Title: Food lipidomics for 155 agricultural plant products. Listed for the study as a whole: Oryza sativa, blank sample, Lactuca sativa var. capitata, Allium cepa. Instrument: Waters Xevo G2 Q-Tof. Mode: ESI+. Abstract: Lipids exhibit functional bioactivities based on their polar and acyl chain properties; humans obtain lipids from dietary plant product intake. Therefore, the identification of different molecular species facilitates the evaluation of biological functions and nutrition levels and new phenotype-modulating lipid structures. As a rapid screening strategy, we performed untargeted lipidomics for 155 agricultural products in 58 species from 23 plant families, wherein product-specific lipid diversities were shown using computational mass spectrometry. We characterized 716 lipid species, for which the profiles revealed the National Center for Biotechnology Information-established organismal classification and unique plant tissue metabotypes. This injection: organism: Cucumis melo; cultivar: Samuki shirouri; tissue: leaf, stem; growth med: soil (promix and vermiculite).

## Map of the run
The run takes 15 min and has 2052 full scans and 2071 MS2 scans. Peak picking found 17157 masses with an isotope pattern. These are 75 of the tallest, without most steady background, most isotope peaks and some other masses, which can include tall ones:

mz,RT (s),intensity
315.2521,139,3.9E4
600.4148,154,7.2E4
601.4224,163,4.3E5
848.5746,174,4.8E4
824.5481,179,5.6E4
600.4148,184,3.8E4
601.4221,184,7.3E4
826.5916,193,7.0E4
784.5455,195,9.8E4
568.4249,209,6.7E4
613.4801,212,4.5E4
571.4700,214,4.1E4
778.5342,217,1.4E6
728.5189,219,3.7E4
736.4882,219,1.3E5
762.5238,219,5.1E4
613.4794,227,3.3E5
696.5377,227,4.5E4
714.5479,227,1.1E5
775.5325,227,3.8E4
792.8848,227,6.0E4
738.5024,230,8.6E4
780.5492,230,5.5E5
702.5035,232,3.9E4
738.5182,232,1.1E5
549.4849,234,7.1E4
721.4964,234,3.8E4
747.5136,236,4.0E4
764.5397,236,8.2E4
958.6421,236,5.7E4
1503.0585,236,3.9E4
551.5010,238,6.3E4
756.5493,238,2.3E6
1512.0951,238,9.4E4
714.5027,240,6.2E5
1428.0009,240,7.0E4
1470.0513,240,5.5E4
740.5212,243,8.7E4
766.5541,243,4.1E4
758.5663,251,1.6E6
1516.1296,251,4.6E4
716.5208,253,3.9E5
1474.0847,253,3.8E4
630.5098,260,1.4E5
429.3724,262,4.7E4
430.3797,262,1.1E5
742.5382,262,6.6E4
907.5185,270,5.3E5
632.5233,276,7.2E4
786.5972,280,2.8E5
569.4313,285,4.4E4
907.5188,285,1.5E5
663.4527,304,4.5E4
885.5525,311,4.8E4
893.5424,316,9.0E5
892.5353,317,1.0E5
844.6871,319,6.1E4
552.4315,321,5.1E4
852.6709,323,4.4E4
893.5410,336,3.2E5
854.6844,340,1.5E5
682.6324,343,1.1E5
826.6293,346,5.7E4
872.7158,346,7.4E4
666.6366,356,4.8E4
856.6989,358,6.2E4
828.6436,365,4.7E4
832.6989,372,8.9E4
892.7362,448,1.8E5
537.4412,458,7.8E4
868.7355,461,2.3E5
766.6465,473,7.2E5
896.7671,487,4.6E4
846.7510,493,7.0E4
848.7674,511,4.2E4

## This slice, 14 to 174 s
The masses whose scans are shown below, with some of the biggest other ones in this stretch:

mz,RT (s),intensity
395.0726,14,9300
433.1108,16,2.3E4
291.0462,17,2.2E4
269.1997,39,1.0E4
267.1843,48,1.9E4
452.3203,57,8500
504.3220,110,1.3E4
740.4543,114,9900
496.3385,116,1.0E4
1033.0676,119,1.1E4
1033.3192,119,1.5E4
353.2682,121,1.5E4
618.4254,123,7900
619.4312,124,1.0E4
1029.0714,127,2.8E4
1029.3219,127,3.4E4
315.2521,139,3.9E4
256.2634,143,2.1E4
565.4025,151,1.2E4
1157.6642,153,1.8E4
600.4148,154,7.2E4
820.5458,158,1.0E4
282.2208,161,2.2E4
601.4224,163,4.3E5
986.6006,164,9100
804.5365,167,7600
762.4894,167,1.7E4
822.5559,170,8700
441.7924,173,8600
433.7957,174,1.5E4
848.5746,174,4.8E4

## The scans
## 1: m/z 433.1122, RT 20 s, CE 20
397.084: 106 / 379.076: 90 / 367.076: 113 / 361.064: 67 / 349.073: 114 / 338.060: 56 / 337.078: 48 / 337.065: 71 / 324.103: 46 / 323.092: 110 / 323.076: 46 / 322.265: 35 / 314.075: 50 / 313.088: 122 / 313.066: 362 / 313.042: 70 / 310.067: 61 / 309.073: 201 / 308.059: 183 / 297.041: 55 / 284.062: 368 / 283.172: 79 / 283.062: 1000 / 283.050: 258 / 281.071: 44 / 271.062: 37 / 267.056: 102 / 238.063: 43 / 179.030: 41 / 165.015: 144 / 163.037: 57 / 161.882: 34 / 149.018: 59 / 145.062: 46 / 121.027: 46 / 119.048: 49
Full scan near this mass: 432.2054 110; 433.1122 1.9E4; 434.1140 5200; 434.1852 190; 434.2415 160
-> Ion formula C21H21O10+; adduct and structure open. Some main peaks are unassigned, so the spectrum may be mixed.

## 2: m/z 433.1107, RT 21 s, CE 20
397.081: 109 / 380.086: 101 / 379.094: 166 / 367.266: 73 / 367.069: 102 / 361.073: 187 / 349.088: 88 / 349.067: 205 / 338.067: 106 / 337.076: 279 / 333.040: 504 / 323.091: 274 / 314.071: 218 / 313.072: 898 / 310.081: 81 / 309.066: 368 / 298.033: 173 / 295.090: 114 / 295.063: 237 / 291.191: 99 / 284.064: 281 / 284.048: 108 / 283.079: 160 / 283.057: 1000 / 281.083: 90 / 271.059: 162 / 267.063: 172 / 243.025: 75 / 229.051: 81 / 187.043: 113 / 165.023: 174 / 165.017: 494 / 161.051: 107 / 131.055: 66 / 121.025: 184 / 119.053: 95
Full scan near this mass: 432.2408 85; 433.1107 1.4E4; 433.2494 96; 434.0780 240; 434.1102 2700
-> Ion formula C21H21O10+; adduct and structure open. Estimated probability 0.97. Likely class: Flavonoids.
Peaks: 165.017 = C8H5O4+ | 187.043 = C4H11O8+ | 229.051 = C13H9O4+ | 267.063 = C16H11O4+ | 271.059 = C15H11O5+ | 281.083 = C17H13O4+ | 283.079 = C13H15O7+ | 313.072 = C17H13O6+ | 323.091 = C19H15O5+ | 349.067 = C20H13O6+ | 361.073 = C21H13O6+ | 367.069 = C16H15O10+ loss of C5H6

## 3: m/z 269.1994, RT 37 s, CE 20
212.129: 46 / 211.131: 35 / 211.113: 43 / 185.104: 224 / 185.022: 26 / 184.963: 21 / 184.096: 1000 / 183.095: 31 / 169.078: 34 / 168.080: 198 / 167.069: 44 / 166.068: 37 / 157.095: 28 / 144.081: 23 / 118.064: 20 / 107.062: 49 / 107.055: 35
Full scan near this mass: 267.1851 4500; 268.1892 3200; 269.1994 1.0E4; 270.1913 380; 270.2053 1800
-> Ion formula C18H25N2+; adduct and structure open. A better scan would help confirm this. Some main peaks are unassigned, so the spectrum may be mixed.

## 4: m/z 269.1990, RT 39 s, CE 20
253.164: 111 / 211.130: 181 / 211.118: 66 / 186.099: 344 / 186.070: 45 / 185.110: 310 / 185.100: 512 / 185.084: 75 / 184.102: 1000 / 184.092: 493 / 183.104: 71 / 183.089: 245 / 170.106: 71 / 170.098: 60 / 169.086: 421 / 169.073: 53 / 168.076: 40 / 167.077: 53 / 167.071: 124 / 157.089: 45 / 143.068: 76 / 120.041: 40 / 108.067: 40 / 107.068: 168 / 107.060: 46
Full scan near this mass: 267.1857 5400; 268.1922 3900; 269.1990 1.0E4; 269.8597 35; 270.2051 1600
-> Ion formula probably C18H25N2+. Some main peaks are unassigned, so the spectrum may be mixed.

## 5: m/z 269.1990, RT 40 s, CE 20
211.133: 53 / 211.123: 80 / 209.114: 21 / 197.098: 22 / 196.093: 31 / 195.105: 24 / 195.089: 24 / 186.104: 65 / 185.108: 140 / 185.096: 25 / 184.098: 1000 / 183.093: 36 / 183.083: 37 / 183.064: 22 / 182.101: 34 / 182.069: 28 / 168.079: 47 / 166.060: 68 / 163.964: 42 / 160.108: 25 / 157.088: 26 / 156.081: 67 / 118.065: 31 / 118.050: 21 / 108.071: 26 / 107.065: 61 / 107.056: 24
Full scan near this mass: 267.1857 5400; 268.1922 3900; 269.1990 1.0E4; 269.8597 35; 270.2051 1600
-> [M+H]+ of C18H24N2, probably 6PPD, CC(C)CC(C)Nc1ccc(Nc2ccccc2)cc1. Estimated probability 0.74.
Peaks: 156.081 = C11H10N+ | 168.079 = C12H10N+ | 185.108 = C12H13N2+ loss of C6H12 | 211.123 = C14H15N2+ (piece *C(C)Nc1ccc(Nc2ccccc2)cc1)
Candidates for C18H24N2 [M+H]+, with the chance of each: 74% 6PPD, CC(C)CC(C)Nc1ccc(Nc2ccccc2)cc1 | 16% N-(4-Methylpentan-2-yl)-N-phenylbenzene-1,4-diamine, CC(C)CC(C)N(c1ccccc1)c1ccc(N)cc1 | 10% none of these

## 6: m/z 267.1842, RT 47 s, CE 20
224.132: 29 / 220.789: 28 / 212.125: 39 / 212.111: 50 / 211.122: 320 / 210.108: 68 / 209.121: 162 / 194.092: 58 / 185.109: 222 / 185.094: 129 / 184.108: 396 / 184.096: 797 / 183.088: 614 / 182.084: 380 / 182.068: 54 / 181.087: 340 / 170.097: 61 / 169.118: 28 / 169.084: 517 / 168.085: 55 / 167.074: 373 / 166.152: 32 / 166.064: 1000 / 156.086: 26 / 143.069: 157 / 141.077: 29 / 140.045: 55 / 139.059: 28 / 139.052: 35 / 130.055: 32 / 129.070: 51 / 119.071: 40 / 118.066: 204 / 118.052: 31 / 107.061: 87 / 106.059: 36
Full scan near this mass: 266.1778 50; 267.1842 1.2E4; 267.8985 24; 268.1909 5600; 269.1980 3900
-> Likely formula C18H22N2 ([M+H]+, ion C18H23N2+). Estimated probability 0.87. Likely class: Organonitrogen compounds. A better scan would help confirm this.
Peaks: 107.061 = C6H7N2+ | 118.066 = C8H8N+ | 129.070 = C10H9+ | 166.064 = C12H8N+ | 170.097 = C12H12N+ loss of C6H11N | 185.109 = C12H13N2+ loss of C6H10 | 211.122 = C14H15N2+ loss of C4H8
Candidates for C18H22N2 [M+H]+, with the chance of each: 17% 4-N-hex-5-en-2-yl-1-N-phenylbenzene-1,4-diamine, C=CCCC(C)Nc1ccc(Nc2ccccc2)cc1 | 6% 1-N-cyclohexyl-4-N-phenylbenzene-1,4-diamine, c1ccc(Nc2ccc(NC3CCCCC3)cc2)cc1 | 77% none of these

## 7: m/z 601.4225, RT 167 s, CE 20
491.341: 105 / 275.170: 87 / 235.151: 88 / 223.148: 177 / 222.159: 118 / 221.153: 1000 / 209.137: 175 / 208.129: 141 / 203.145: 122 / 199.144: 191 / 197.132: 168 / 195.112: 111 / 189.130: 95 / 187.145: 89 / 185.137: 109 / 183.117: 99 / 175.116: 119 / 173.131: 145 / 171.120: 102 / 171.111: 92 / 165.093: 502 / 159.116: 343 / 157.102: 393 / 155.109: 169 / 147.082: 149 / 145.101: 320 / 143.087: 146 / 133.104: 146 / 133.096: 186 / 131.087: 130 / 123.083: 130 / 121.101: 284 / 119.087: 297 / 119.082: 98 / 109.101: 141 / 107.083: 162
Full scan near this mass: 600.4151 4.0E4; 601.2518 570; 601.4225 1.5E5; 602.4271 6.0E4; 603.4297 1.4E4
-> Ion formula C40H57O4+; adduct and structure open. Estimated probability 0.99. Likely class: Prenol lipids.
Peaks: 109.101 = C8H13+ | 119.087 = C9H11+ | 131.087 = C10H11+ | 143.087 = C11H11+ | 145.101 = C11H13+ | 147.082 = C10H11O+ | 157.102 = C12H13+ | 159.116 = C12H15+ | 173.131 = C13H17+ | 183.117 = C14H15+ | 189.130 = C13H17O+ | 197.132 = C15H17+ | 203.145 = C14H19O+ | 221.153 = C14H21O2+ | 223.148 = C17H19+

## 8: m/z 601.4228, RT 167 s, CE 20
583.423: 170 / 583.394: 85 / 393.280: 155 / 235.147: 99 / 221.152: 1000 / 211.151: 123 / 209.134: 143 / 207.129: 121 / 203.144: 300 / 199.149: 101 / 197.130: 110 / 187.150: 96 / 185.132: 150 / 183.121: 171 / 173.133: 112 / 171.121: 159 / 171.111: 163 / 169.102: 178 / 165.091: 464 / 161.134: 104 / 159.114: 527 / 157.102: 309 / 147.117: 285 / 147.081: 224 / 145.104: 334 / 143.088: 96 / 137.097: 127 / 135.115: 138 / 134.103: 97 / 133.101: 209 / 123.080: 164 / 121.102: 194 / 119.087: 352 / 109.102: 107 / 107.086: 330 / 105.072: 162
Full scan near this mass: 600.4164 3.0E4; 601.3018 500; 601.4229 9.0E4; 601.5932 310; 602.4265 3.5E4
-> Ion formula C40H57O4+; adduct and structure open. Estimated probability 1.00. Likely class: Prenol lipids.
Peaks: 105.072 = C8H9+ | 107.086 = C8H11+ | 109.102 = C8H13+ | 119.087 = C9H11+ | 123.080 = C8H11O+ | 133.101 = C10H13+ | 137.097 = C9H13O+ | 147.081 = C10H11O+ | 147.117 = C11H15+ | 157.102 = C12H13+ | 161.134 = C12H17+ | 165.091 = C10H13O2+ | 169.102 = C13H13+ | 173.133 = C13H17+ | 185.132 = C14H17+ | 187.150 = C14H19+ | 197.130 = C15H17+ | 199.149 = C15H19+ | 203.144 = C14H19O+ | 209.134 = C16H17+ | 221.152 = C14H21O2+ | 235.147 = C18H19+ | 393.280 = C27H37O2+

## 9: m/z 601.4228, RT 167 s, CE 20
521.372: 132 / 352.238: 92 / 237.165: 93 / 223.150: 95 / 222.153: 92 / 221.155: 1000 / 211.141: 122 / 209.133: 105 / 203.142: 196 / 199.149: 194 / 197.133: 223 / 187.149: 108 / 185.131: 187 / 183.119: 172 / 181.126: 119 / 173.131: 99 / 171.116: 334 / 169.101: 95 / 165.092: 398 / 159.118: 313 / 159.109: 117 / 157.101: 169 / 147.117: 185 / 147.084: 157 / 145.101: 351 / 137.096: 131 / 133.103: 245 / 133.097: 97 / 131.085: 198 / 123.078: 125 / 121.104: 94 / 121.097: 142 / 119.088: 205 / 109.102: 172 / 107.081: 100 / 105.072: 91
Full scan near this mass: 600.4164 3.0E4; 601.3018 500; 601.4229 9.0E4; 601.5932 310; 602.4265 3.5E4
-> Ion formula C40H57O4+; adduct and structure open. Estimated probability 1.00. Likely class: Prenol lipids.
Peaks: 105.072 = C8H9+ | 109.102 = C8H13+ | 131.085 = C10H11+ | 133.103 = C10H13+ | 137.096 = C9H13O+ | 145.101 = C11H13+ | 147.117 = C11H15+ | 157.101 = C12H13+ | 159.118 = C12H15+ | 165.092 = C10H13O2+ | 169.101 = C13H13+ | 171.116 = C13H15+ | 173.131 = C13H17+ | 183.119 = C14H15+ | 185.131 = C14H17+ | 187.149 = C14H19+ | 197.133 = C15H17+ | 199.149 = C15H19+ | 203.142 = C14H19O+ | 209.133 = C16H17+ | 221.155 = C14H21O2+ | 223.150 = C17H19+ | 237.165 = C18H21+ | 521.372 = C38H49O+

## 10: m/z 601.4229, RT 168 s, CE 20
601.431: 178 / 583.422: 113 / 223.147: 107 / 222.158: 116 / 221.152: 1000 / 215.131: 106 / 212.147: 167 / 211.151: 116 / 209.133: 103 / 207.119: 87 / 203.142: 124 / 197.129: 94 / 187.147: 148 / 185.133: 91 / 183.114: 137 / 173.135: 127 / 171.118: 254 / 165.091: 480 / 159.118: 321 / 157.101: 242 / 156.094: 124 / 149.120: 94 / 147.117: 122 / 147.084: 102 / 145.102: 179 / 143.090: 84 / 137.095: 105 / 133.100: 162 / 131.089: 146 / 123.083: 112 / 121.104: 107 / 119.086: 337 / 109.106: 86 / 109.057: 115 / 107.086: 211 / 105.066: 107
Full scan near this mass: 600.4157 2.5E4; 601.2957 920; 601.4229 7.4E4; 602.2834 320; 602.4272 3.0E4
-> Ion formula C40H57O4+; adduct and structure open. Estimated probability 1.00. Likely class: Prenol lipids.
Peaks: 107.086 = C8H11+ | 119.086 = C9H11+ | 133.100 = C10H13+ | 137.095 = C9H13O+ | 145.102 = C11H13+ | 147.117 = C11H15+ | 157.101 = C12H13+ | 159.118 = C12H15+ | 165.091 = C10H13O2+ | 171.118 = C13H15+ | 185.133 = C14H17+ | 187.147 = C14H19+ | 203.142 = C14H19O+ | 207.119 = C16H15+ | 209.133 = C16H17+ | 221.152 = C14H21O2+ | 223.147 = C17H19+ | 601.431 = precursor

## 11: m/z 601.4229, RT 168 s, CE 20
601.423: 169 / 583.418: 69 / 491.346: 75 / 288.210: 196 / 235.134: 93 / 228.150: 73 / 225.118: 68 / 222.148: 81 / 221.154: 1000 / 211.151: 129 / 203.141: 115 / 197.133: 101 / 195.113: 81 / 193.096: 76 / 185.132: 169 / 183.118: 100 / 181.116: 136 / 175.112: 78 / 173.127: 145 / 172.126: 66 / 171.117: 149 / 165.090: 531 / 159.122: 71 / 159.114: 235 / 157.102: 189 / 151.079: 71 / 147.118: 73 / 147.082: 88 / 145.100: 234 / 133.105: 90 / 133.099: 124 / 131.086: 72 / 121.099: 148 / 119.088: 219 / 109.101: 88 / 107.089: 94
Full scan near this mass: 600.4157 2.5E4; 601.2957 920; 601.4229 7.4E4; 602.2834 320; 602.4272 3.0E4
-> Ion formula C40H57O4+; adduct and structure open. Estimated probability 1.00. Likely class: Prenol lipids.
Peaks: 109.101 = C8H13+ | 131.086 = C10H11+ | 145.100 = C11H13+ | 147.082 = C10H11O+ | 147.118 = C11H15+ | 157.102 = C12H13+ | 165.090 = C10H13O2+ | 171.117 = C13H15+ | 175.112 = C12H15O+ | 183.118 = C14H15+ | 185.132 = C14H17+ | 197.133 = C15H17+ | 221.154 = C14H21O2+ | 235.134 = C14H19O3+ | 583.418 = C40H55O3+ loss of H2O | 601.423 = precursor

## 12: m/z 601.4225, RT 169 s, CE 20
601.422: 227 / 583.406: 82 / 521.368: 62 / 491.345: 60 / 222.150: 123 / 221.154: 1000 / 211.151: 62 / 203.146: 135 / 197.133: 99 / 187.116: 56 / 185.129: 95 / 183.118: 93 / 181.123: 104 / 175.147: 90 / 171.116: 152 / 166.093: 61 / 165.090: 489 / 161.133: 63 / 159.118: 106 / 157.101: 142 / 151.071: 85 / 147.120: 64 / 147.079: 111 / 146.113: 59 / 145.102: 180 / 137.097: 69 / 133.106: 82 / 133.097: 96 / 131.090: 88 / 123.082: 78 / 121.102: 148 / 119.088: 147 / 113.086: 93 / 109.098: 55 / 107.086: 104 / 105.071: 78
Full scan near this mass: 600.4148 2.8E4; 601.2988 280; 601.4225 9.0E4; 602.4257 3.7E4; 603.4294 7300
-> Ion formula C40H57O4+; adduct and structure open. Estimated probability 1.00. Likely class: Prenol lipids.
Peaks: 105.071 = C8H9+ | 107.086 = C8H11+ | 123.082 = C8H11O+ | 137.097 = C9H13O+ | 145.102 = C11H13+ | 147.079 = C10H11O+ | 157.101 = C12H13+ | 159.118 = C12H15+ | 161.133 = C12H17+ | 165.090 = C10H13O2+ | 171.116 = C13H15+ | 175.147 = C13H19+ | 181.123 = C11H17O2+ | 183.118 = C14H15+ | 197.133 = C15H17+ | 221.154 = C14H21O2+ | 521.368 = C34H49O4+ loss of C6H8 | 601.422 = precursor

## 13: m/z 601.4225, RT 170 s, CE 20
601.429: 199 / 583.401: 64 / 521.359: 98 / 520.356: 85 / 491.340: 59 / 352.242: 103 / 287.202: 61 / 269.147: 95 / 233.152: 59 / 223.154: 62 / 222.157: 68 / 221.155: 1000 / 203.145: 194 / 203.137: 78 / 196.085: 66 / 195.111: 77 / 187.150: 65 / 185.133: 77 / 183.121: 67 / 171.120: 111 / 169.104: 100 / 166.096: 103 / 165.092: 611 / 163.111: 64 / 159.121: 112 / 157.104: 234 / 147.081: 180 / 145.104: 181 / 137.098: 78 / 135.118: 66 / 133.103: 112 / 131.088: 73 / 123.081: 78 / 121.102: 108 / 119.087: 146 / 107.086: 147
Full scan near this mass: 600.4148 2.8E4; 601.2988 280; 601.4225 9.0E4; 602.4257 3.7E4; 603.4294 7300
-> Ion formula C40H57O4+; adduct and structure open. Estimated probability 0.98.
Peaks: 107.086 = C8H11+ | 119.087 = C9H11+ | 123.081 = C8H11O+ | 133.103 = C10H13+ | 135.118 = C10H15+ | 147.081 = C10H11O+ | 163.111 = C11H15O+ | 165.092 = C10H13O2+ | 185.133 = C14H17+ | 203.145 = C14H19O+ | 221.155 = C14H21O2+ | 233.152 = C15H21O2+ | 287.202 = C19H27O2+ | 521.359 = C34H49O4+ loss of C6H8 | 601.429 = precursor

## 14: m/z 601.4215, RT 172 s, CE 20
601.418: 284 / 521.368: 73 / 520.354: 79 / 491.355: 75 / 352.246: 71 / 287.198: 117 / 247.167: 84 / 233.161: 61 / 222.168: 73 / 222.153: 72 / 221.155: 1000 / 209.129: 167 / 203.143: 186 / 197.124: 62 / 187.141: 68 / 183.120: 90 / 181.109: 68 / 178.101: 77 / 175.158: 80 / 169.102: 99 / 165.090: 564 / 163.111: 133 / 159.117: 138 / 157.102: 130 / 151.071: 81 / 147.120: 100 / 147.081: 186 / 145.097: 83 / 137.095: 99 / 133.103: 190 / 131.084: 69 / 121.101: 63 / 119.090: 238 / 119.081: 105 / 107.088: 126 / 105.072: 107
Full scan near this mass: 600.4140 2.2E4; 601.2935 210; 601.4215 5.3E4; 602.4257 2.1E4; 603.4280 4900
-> Ion formula C40H57O4+; adduct and structure open. Estimated probability 1.00. Likely class: Prenol lipids.
Peaks: 137.095 = C9H13O+ | 147.081 = C10H11O+ | 157.102 = C12H13+ | 159.117 = C12H15+ | 163.111 = C11H15O+ | 165.090 = C10H13O2+ | 169.102 = C13H13+ | 203.143 = C14H19O+ | 221.155 = C14H21O2+ | 247.167 = C16H23O2+ | 287.198 = C19H27O2+ | 491.355 = C33H47O3+ | 521.368 = C34H49O4+ loss of C6H8

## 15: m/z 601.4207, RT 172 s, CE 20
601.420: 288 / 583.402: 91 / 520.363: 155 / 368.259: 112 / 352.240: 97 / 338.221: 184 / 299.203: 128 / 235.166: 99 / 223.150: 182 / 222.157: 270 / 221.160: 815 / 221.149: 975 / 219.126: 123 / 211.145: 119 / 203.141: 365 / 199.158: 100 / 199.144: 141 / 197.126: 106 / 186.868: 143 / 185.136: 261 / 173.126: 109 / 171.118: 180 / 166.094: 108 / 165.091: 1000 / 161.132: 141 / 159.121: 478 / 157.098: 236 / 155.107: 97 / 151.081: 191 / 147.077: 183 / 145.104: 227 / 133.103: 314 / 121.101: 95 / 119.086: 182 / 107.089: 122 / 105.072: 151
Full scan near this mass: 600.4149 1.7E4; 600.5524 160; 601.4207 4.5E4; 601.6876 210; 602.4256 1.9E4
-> Ion formula C40H57O4+; adduct and structure open. A better scan would help confirm this. Some main peaks are unassigned, so the spectrum may be mixed.

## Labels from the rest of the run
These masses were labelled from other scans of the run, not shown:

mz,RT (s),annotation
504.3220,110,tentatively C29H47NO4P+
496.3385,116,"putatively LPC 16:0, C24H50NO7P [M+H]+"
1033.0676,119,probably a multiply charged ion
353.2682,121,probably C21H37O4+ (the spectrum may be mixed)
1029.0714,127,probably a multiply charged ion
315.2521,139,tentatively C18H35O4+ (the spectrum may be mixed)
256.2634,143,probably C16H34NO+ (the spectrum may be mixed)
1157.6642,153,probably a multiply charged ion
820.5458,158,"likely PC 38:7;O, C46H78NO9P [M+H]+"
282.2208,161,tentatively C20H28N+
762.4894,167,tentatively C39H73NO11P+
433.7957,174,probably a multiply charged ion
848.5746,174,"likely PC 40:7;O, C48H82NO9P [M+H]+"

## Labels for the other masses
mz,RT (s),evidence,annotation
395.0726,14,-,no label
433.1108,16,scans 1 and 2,probably C21H21O10+ (the spectrum may be mixed)
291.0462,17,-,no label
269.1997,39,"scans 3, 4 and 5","likely 6PPD, C18H24N2 [M+H]+, usually a lab contaminant"
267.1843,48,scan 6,probably C18H22N2 [M+H]+
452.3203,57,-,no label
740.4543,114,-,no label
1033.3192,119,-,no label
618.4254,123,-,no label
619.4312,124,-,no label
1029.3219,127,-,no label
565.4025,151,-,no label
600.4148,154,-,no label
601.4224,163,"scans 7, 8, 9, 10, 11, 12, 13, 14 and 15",C40H57O4+
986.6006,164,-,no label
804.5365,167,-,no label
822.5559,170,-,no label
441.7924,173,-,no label